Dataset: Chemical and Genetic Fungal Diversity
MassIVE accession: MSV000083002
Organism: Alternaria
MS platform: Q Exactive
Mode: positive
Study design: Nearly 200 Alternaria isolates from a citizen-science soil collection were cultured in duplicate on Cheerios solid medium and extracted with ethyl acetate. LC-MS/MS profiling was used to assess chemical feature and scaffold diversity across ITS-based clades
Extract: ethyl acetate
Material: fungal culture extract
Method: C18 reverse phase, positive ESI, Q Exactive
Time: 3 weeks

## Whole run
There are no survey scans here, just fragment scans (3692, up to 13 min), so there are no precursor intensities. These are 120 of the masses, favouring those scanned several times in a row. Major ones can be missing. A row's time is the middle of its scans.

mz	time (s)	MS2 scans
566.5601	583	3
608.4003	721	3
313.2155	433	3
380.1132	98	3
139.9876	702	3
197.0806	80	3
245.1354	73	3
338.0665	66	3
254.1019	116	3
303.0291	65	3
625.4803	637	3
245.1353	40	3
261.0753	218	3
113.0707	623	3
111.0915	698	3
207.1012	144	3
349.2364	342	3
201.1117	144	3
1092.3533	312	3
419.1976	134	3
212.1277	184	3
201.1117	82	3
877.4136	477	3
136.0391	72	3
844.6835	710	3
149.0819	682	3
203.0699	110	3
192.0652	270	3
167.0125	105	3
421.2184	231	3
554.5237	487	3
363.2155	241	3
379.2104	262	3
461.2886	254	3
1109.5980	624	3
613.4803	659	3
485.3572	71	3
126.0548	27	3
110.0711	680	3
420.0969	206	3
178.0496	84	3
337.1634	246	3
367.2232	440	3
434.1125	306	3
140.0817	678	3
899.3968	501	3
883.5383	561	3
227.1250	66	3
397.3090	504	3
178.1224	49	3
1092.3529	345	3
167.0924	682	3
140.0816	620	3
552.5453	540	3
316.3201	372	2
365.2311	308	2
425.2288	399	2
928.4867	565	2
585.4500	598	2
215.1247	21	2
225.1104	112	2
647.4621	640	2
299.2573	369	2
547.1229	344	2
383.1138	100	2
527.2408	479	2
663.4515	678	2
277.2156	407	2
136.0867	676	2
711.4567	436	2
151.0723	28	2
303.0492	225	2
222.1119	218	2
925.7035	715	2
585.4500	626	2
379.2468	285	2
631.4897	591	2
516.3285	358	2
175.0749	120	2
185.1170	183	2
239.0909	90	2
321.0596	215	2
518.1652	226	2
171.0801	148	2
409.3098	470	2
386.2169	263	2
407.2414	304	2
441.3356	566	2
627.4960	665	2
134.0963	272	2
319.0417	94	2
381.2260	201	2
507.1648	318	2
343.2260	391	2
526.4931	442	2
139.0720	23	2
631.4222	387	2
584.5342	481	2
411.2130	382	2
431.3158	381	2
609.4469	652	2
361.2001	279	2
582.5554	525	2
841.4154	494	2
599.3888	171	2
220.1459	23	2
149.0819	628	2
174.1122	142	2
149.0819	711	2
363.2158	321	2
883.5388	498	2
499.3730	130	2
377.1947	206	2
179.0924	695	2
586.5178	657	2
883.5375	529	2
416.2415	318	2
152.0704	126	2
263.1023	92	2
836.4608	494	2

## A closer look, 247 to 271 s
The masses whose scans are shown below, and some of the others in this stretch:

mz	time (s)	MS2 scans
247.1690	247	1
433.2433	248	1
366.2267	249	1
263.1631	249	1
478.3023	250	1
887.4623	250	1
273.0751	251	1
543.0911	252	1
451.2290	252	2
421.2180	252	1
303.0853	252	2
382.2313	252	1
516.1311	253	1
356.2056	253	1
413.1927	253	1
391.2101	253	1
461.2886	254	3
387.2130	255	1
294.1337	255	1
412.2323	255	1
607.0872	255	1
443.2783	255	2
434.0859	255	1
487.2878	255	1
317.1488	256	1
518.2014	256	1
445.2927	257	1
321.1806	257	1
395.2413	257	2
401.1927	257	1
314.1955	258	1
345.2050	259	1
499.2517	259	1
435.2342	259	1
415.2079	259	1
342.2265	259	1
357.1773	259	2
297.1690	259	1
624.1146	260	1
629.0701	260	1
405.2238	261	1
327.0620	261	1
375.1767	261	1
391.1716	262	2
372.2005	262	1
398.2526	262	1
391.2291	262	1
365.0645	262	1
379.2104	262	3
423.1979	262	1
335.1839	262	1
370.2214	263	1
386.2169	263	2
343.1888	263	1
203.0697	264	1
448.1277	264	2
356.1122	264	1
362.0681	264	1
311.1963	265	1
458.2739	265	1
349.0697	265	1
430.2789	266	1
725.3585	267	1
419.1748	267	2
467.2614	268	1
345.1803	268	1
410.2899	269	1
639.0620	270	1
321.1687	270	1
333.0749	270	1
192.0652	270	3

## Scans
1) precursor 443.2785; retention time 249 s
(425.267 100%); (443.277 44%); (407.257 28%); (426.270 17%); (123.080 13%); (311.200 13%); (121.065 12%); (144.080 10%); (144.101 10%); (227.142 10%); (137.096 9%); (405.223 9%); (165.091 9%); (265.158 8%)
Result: Ion C27H39O5+, likely [M+H]+ of C27H38O5; structure open. (p = 0.80).
Fragment ions: m/z 121.065 C8H9O+; m/z 123.080 C8H11O+; m/z 137.096 C9H13O+; m/z 165.091 C10H13O2+; m/z 227.142 C16H19O+; m/z 265.158 C19H21O+; m/z 311.200 C21H27O2+; m/z 407.257 C27H35O3+; m/z 425.267 C27H37O4+; m/z 443.277 precursor
Structure candidates for C27H38O5 [M+H]+, most likely first: CC1CCC2(OC1)OC1CC3C4CC=C5CC(=O)CCC5(C)C4CC(=O)C3(C)C1(O)C2C: 13%; other: 87%

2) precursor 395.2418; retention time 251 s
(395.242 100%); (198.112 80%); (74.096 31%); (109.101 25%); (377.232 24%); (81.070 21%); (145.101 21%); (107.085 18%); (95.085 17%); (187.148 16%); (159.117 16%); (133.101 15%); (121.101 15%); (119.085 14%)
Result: Ion C22H35O6+, likely [M+H]+ of C22H34O6; structure open. (p = 0.74).
Fragment ions: m/z 81.070 C6H9+; m/z 95.085 C7H11+; m/z 107.085 C8H11+; m/z 109.101 C8H13+; m/z 119.085 C9H11+; m/z 133.101 C10H13+; m/z 145.101 C11H13+; m/z 159.117 C12H15+; m/z 187.148 C14H19+; m/z 377.232 C22H33O5+; m/z 395.242 precursor
Structure candidates for C22H34O6 [M+H]+, most likely first: Guignardone W, COC1CC(O)C2=C(CC3C(C(C)=CCC(O)C(C)(C)O)CCC3(C)O2)C1=O: 18%; other: 82%

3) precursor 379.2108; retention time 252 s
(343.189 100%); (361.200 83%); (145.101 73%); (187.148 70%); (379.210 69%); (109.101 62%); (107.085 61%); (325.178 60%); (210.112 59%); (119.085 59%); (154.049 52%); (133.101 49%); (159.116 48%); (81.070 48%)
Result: Mass differences fit H2O to 361.200, 2 H2O to 343.189, 3 H2O to 325.178. Low-mass fragments fit 159.116 C12H15+, 154.049 C7H8NO3+, 145.101 C11H13+, 133.101 C10H13+, 119.085 C9H11+, 109.101 C8H13+, 107.085 C8H11+, 81.070 C6H9+. Formula: undetermined. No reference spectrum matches. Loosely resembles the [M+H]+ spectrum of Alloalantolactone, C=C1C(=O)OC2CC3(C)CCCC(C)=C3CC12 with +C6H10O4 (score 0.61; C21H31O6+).

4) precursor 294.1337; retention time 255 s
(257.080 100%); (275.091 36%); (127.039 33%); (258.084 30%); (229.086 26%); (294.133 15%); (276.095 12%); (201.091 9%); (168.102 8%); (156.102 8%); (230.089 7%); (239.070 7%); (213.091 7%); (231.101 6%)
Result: Ion formula probably C15H20NO5+. Much of the strong signal is not assigned to this ion.

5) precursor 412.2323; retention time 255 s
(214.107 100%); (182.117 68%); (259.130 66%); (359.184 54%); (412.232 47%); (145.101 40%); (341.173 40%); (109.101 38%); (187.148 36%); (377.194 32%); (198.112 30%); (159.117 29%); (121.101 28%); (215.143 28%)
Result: Ion formula C21H34NO7+; adduct and structure open. A better scan would help confirm this. (p = 0.95).
Fragment ions: m/z 109.101 C8H13+; m/z 145.101 C11H13+; m/z 159.117 C12H15+; m/z 182.117 C10H16NO2+; m/z 187.148 C14H19+; m/z 198.112 C10H16NO3+; m/z 214.107 C10H16NO4+; m/z 215.143 C15H19O+; m/z 341.173 C21H25O4+; m/z 359.184 C21H27O5+; m/z 377.194 C21H29O6+; m/z 412.232 precursor

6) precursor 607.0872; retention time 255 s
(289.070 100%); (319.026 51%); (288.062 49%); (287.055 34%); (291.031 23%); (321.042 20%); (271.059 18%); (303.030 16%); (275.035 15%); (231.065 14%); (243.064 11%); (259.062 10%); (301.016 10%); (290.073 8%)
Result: Ion formula probably C30H23O12S+. (p = 0.81).
Fragment ions: m/z 231.065 C13H11O4+; m/z 243.064 C14H11O4+; m/z 271.059 C15H11O5+; m/z 287.055 C15H11O6+; m/z 288.062 C15H12O6+•; m/z 289.070 C15H13O6+; m/z 291.031 C14H11O5S+; m/z 301.016 C15H9O5S+; m/z 319.026 C15H11O6S+; m/z 321.042 C15H13O6S+

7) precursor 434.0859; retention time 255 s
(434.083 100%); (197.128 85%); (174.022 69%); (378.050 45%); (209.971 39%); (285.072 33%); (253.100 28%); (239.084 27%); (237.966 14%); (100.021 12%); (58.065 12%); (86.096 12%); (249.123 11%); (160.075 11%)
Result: Low-mass fragments fit 86.096 C5H12N+, 58.065 C3H8N+. Formula: undetermined. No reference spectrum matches.

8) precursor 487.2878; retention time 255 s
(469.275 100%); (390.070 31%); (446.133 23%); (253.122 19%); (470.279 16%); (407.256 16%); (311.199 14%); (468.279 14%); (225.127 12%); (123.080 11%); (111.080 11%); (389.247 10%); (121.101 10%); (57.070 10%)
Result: Low-mass fragments fit 123.080 C8H11O+, 111.080 C7H11O+, 57.070 C4H9+. Formula: undetermined. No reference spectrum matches.

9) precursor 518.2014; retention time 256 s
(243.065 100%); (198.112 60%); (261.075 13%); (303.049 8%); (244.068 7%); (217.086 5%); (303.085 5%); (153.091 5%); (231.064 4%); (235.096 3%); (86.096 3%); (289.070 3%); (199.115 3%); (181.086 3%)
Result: Formula candidates: C26H32NO10+, score 0.81. If C26H32NO10+: fragments: 303.085 C16H15O6+, 303.049 C15H11O7+, 261.075 C14H13O5+, 243.065 C14H11O4+, 217.086 C13H13O3+, 198.112 C10H16NO3+, 153.091 C9H13O2+. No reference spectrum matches.

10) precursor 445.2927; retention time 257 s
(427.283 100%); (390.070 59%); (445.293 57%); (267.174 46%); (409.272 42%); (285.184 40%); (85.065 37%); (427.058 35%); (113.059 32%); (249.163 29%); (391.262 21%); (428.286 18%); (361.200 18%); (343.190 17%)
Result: Mass differences fit H2O to 427.283, 2 H2O to 409.272, 3 H2O to 391.262. Low-mass fragments fit 113.059 C6H9O2+, 85.065 C5H9O+. Formula: undetermined. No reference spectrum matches.

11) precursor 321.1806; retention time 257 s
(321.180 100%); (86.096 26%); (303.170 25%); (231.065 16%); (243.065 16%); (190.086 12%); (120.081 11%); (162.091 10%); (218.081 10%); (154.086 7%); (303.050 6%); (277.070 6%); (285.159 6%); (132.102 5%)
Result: Ion C17H25N2O4+, likely [M+H]+ of C17H24N2O4; structure open. A better scan would help confirm this. (p = 0.75).
Fragment ions: m/z 86.096 C5H12N+; m/z 120.081 C8H10N+; m/z 132.102 C6H14NO2+; m/z 154.086 C8H12NO2+; m/z 162.091 C10H12NO+; m/z 190.086 C11H12NO2+; m/z 218.081 C12H12NO3+; m/z 285.159 C17H21N2O2+; m/z 303.170 C17H23N2O3+; m/z 321.180 precursor
Structure candidates for C17H24N2O4 [M+H]+, most likely first: CC(=O)NC(Cc1ccccc1)C(=O)NC(CC(C)C)C(=O)O: 32%; CC(=O)NC(CC(C)C)C(=O)NC(Cc1ccccc1)C(=O)O: 6%; other: 62%

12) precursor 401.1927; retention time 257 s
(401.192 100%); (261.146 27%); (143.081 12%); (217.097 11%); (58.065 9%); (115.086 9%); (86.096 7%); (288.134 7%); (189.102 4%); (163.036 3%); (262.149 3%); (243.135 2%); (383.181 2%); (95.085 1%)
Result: Low-mass fragments fit 143.081 C6H11N2O2+, 115.086 C5H11N2O+, 95.085 C7H11+, 86.096 C5H12N+, 58.065 C3H8N+. Formula candidates: C19H25N6O4+, score 0.50. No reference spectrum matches.

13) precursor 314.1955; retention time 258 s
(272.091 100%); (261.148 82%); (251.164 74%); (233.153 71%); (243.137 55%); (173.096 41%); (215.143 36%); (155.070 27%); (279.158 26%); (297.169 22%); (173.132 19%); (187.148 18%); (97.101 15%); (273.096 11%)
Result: Ion C16H28NO5+, likely [M+NH4]+ of C16H24O5; structure open. (p = 0.99).
Fragment ions: m/z 97.101 C7H13+; m/z 155.070 C8H11O3+; m/z 173.132 C13H17+; m/z 187.148 C14H19+; m/z 215.143 C15H19O+; m/z 233.153 C15H21O2+; m/z 243.137 C16H19O2+; m/z 251.164 C15H23O3+; m/z 261.148 C16H21O3+; m/z 279.158 C16H23O4+; m/z 297.169 C16H25O5+

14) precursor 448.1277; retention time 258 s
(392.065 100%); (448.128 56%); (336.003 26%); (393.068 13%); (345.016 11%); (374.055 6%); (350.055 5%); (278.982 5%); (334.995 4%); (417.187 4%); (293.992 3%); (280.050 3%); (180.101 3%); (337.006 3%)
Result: Likely metal adduct ion. (p = 0.50)

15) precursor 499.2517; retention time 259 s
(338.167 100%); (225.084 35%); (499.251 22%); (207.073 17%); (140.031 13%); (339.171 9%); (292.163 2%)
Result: Ion formula probably C24H36N4NaO6+. (p = 0.54).
Fragment ions: m/z 140.031 C4H7NNaO3+; m/z 207.073 C8H12N2NaO3+; m/z 225.084 C8H14N2NaO4+; m/z 338.167 C14H25N3NaO5+; m/z 499.251 precursor

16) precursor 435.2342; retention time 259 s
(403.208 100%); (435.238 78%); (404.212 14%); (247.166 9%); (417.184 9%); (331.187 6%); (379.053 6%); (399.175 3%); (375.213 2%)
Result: Mass differences fit CH4O to 403.208. Formula: undetermined. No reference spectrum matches.

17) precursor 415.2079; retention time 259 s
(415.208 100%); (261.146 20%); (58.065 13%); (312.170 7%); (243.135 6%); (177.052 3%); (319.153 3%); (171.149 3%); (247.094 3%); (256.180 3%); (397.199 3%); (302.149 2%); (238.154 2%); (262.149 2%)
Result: Ion C22H32NaO6+, likely [M+Na]+ of C22H32O6; structure open. A better scan would help confirm this. (p = 0.90).
Fragment ions: m/z 177.052 C8H10NaO3+; m/z 243.135 C14H20NaO2+; m/z 247.094 C12H16NaO4+; m/z 256.180 C16H25NaO+•; m/z 261.146 C14H22NaO3+; m/z 302.149 C16H23NaO4+•; m/z 312.170 C18H25NaO3+•; m/z 319.153 C18H23O5+; m/z 397.199 C22H30NaO5+; m/z 415.208 precursor

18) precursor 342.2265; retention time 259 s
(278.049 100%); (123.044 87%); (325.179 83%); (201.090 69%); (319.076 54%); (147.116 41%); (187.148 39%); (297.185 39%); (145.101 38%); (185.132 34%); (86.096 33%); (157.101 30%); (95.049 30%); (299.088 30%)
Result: Ion formula C18H32NO5+; adduct and structure open. A better scan would help confirm this.

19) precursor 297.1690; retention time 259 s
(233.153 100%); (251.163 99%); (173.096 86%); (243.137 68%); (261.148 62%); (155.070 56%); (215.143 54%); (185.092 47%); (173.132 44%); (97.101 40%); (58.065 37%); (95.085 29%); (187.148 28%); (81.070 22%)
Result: Elutes with scan 13, and together they fit one molecule, C16H24O5, as [M+NH4]+ there and [M+H]+ here. So this ion is probably C16H25O5+.
Fragment ions: m/z 81.070 C6H9+; m/z 95.085 C7H11+; m/z 97.101 C7H13+; m/z 155.070 C8H11O3+; m/z 173.132 C13H17+; m/z 187.148 C14H19+; m/z 215.143 C15H19O+; m/z 233.153 C15H21O2+; m/z 243.137 C16H19O2+; m/z 251.163 C15H23O3+; m/z 261.148 C16H21O3+

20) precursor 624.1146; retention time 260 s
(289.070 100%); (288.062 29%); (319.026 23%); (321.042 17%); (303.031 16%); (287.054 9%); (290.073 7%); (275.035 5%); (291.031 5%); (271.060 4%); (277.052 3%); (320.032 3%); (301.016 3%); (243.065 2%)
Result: Ion C30H26NO12S+, likely [M+NH4]+ of C30H22O12S; structure open. (p = 0.76).
Fragment ions: m/z 287.054 C15H11O6+; m/z 288.062 C15H12O6+•; m/z 289.070 C15H13O6+; m/z 291.031 C14H11O5S+; m/z 303.031 C15H11O5S+; m/z 319.026 C15H11O6S+; m/z 321.042 C15H13O6S+

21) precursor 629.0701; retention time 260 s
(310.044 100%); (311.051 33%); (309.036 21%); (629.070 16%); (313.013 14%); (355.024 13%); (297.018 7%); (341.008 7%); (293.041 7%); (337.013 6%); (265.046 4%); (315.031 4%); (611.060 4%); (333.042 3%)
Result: Appears at about the same time as scan 20, and the two masses fit one molecule, C30H22O12S, as [M+NH4]+ there and [M+Na]+ here. The ion is then C30H22NaO12S+.
Fragment ions: m/z 265.046 C14H10NaO4+; m/z 311.051 C21H11OS+; m/z 629.070 precursor

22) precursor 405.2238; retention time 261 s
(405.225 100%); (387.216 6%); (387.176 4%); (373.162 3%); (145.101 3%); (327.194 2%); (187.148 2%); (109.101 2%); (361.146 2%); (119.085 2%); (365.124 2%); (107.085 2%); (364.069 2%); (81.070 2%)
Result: Low-mass fragments fit 145.101 C11H13+, 119.085 C9H11+, 109.101 C8H13+, 107.085 C8H11+, 81.070 C6H9+. Formula: undetermined. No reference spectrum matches.

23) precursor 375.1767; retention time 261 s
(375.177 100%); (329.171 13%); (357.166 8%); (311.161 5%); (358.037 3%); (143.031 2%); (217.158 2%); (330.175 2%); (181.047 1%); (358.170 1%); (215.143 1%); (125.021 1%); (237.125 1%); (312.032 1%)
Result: Ion formula probably C19H28NaO6+. (p = 0.66).
Fragment ions: m/z 125.021 C4H6NaO3+; m/z 143.031 C4H8NaO4+; m/z 181.047 C7H10NaO4+; m/z 215.143 C15H19O+; m/z 217.158 C15H21O+; m/z 237.125 C15H18NaO+; m/z 311.161 C18H24NaO3+; m/z 329.171 C18H26NaO4+; m/z 357.166 C19H26NaO5+; m/z 375.177 precursor

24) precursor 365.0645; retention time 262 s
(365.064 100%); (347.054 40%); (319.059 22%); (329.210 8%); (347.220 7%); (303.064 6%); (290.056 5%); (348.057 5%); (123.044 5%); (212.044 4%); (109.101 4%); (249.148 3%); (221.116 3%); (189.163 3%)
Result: Ion C20H13O7+, likely [M+H]+ of C20H12O7; structure open. (p = 0.87).
Fragment ions: m/z 290.056 C18H10O4+•; m/z 303.064 C19H11O4+; m/z 319.059 C19H11O5+; m/z 347.054 C20H11O6+; m/z 365.064 precursor
Structure candidates for C20H12O7 [M+H]+, most likely first: Gallein, O=C1OC2(c3ccccc31)c1ccc(O)c(O)c1Oc1c2ccc(O)c1O: 22%; O=C1C=Cc2c3ccc(O)c4c3c(c3ccc(O)c1c23)C(O)C(C(=O)O)O4: 14%; O=C1OC2(c3ccc(O)cc31)c1cccc(O)c1Oc1c2ccc(O)c1O: 8%; O=C1OC2(c3ccccc31)c1c(O)cc(O)cc1Oc1cc(O)cc(O)c12: 6%; O=C1C=Cc2c3ccc(O)c4c3c(c3ccc(O)c1c23)CC(O)(C(=O)O)O4: 6%; other: 44%

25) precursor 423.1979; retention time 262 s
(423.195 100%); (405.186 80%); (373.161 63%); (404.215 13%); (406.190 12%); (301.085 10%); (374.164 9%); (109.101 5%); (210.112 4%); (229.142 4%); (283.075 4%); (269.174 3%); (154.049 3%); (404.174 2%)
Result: Low-mass fragments fit 109.101 C8H13+. Formula: undetermined. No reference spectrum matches.

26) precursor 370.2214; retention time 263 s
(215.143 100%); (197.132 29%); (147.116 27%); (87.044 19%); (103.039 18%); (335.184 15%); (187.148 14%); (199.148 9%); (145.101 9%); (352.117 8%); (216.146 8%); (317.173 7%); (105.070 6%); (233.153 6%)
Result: Ion formula probably C19H32NO6+. (p = 0.56).
Fragment ions: m/z 87.044 C4H7O2+; m/z 103.039 C4H7O3+; m/z 105.070 C8H9+; m/z 145.101 C11H13+; m/z 147.116 C11H15+; m/z 187.148 C14H19+; m/z 197.132 C15H17+; m/z 199.148 C15H19+; m/z 233.153 C15H21O2+; m/z 317.173 C19H25O4+; m/z 335.184 C19H27O5+

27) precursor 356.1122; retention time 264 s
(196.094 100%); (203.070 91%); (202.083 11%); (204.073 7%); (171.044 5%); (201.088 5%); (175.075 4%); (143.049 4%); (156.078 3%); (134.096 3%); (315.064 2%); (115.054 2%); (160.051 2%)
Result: Ion formula C19H18NO6+; adduct and structure open.

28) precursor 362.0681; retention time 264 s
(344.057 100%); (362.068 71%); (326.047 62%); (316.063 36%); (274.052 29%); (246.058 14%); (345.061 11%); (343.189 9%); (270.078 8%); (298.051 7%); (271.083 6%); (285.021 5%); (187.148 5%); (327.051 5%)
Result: Likely iron adduct ion: FeC16H20NO5+. (p = 0.55)

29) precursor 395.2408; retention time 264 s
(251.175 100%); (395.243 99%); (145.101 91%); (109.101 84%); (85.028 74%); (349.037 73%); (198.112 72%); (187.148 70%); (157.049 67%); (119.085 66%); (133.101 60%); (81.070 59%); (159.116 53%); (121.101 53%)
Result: Ion C22H35O6+, likely [M+H]+ of C22H34O6; structure open. A better scan would help confirm this. (p = 0.78).
Fragment ions: m/z 81.070 C6H9+; m/z 85.028 C4H5O2+; m/z 109.101 C8H13+; m/z 119.085 C9H11+; m/z 133.101 C10H13+; m/z 145.101 C11H13+; m/z 157.049 C7H9O4+; m/z 159.116 C12H15+; m/z 187.148 C14H19+; m/z 395.243 precursor

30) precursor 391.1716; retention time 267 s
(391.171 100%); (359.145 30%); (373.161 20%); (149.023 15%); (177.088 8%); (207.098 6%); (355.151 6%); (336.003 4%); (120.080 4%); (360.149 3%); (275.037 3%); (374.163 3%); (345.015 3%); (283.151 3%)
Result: Mass differences fit H2O to 373.161, CH4O to 359.145, 2 H2O to 355.151. Formula candidates: C19H28NaO7+, score 0.55. Top candidate: [M+Na]+ of C19H28O7. If C19H28NaO7+: peaks explained: 373.161 C19H26NaO6+, 359.145 C18H24NaO6+, 283.151 C13H24NaO5+, 207.098 C10H16NaO3+, 177.088 C9H14NaO2+, 149.023 C8H5O3+. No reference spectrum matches.

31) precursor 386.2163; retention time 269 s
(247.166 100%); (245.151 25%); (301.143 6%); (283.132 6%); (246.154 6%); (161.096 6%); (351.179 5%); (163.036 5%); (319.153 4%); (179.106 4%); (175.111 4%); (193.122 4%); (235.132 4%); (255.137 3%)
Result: Ion formula C19H32NO7+; adduct and structure open. A better scan would help confirm this. Much of the strong signal is not assigned to this ion.

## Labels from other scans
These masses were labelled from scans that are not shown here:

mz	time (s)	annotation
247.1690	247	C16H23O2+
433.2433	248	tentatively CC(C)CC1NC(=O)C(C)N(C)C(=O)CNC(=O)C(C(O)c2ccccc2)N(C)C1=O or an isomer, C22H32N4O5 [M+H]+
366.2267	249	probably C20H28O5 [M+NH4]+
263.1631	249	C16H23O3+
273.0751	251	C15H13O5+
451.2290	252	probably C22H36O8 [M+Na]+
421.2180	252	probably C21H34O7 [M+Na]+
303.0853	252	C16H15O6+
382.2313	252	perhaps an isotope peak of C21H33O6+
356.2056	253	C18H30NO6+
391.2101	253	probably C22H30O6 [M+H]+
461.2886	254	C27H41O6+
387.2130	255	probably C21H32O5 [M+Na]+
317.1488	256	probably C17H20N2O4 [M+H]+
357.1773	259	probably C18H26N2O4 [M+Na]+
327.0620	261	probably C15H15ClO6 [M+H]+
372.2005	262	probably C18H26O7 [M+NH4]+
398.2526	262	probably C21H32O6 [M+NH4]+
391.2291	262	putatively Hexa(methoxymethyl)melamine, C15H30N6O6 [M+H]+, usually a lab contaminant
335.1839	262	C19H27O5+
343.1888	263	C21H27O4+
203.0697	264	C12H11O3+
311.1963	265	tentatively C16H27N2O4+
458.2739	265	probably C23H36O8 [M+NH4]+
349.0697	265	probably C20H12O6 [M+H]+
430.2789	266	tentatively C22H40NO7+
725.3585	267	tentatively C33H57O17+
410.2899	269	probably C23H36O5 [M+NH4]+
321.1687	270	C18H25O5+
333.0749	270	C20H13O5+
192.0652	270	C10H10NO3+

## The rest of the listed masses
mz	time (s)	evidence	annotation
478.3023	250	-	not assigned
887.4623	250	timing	probably [2M+Na]+ of the molecule that gives 433.2433 (C22H32N4O5)
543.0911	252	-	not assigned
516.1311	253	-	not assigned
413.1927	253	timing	probably [M+Na]+ of the molecule that gives 391.2101 (C22H30O6)
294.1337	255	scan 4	tentatively C15H20NO5+ (the spectrum may be mixed)
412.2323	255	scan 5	probably C21H34NO7+
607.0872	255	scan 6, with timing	probably [M+H]+ of the molecule that gives 624.1146 (C30H22O12S)
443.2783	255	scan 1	probably C27H38O5 [M+H]+
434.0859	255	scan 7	not assigned
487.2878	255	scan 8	not assigned
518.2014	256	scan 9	not assigned
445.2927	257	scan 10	not assigned
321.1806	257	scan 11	probably C17H24N2O4 [M+H]+
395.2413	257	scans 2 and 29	probably C22H34O6 [M+H]+
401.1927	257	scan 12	not assigned
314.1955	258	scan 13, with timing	probably [M+NH4]+ of the molecule that gives 297.1690 (C16H24O5)
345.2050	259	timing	probably [M+H-2H2O]+ of the molecule that gives 398.2526 (C21H32O6)
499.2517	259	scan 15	tentatively C24H36N4NaO6+
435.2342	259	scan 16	not assigned
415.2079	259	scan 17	probably C22H32O6 [M+Na]+
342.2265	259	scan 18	probably C18H32NO5+
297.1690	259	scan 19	probably C16H24O5 [M+H]+
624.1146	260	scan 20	probably C30H22O12S [M+NH4]+
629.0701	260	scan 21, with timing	probably [M+Na]+ of the molecule that gives 624.1146 (C30H22O12S)
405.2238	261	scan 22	not assigned
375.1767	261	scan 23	tentatively C19H28NaO6+
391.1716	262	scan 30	not assigned
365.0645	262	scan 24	probably C20H12O7 [M+H]+
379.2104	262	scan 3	not assigned
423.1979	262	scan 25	not assigned
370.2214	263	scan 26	tentatively C19H32NO6+
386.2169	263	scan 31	probably C19H32NO7+ (the spectrum may be mixed)
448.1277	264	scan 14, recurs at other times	probably a metal adduct ion (perhaps background, or a peak's tail)
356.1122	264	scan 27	probably C19H18NO6+
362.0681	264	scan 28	probably an iron adduct ion
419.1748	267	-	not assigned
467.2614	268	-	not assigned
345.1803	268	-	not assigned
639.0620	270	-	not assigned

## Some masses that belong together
- At 248 s, 2 masses probably come from one molecule, tentatively CC(C)CC1NC(=O)C(C)N(C)C(=O)CNC(=O)C(C(O)c2ccccc2)N(C)C1=O or an isomer (C22H32N4O5): 433.2433 [M+H]+ and 887.4623 [2M+Na]+.
- At 253 s, 2 masses probably come from one molecule, C22H30O6: 391.2101 [M+H]+ and 413.1927 [M+Na]+.
- At 259 s, 2 masses probably come from one molecule, C16H24O5: 297.1690 [M+H]+ and 314.1955 [M+NH4]+.
- At 260 s, 3 masses probably come from one molecule, C30H22O12S: 624.1146 [M+NH4]+, 607.0872 [M+H]+ and 629.0701 [M+Na]+.
- At 262 s, 2 masses probably come from one molecule, C21H32O6: 398.2526 [M+NH4]+ and 345.2050 [M+H-2H2O]+.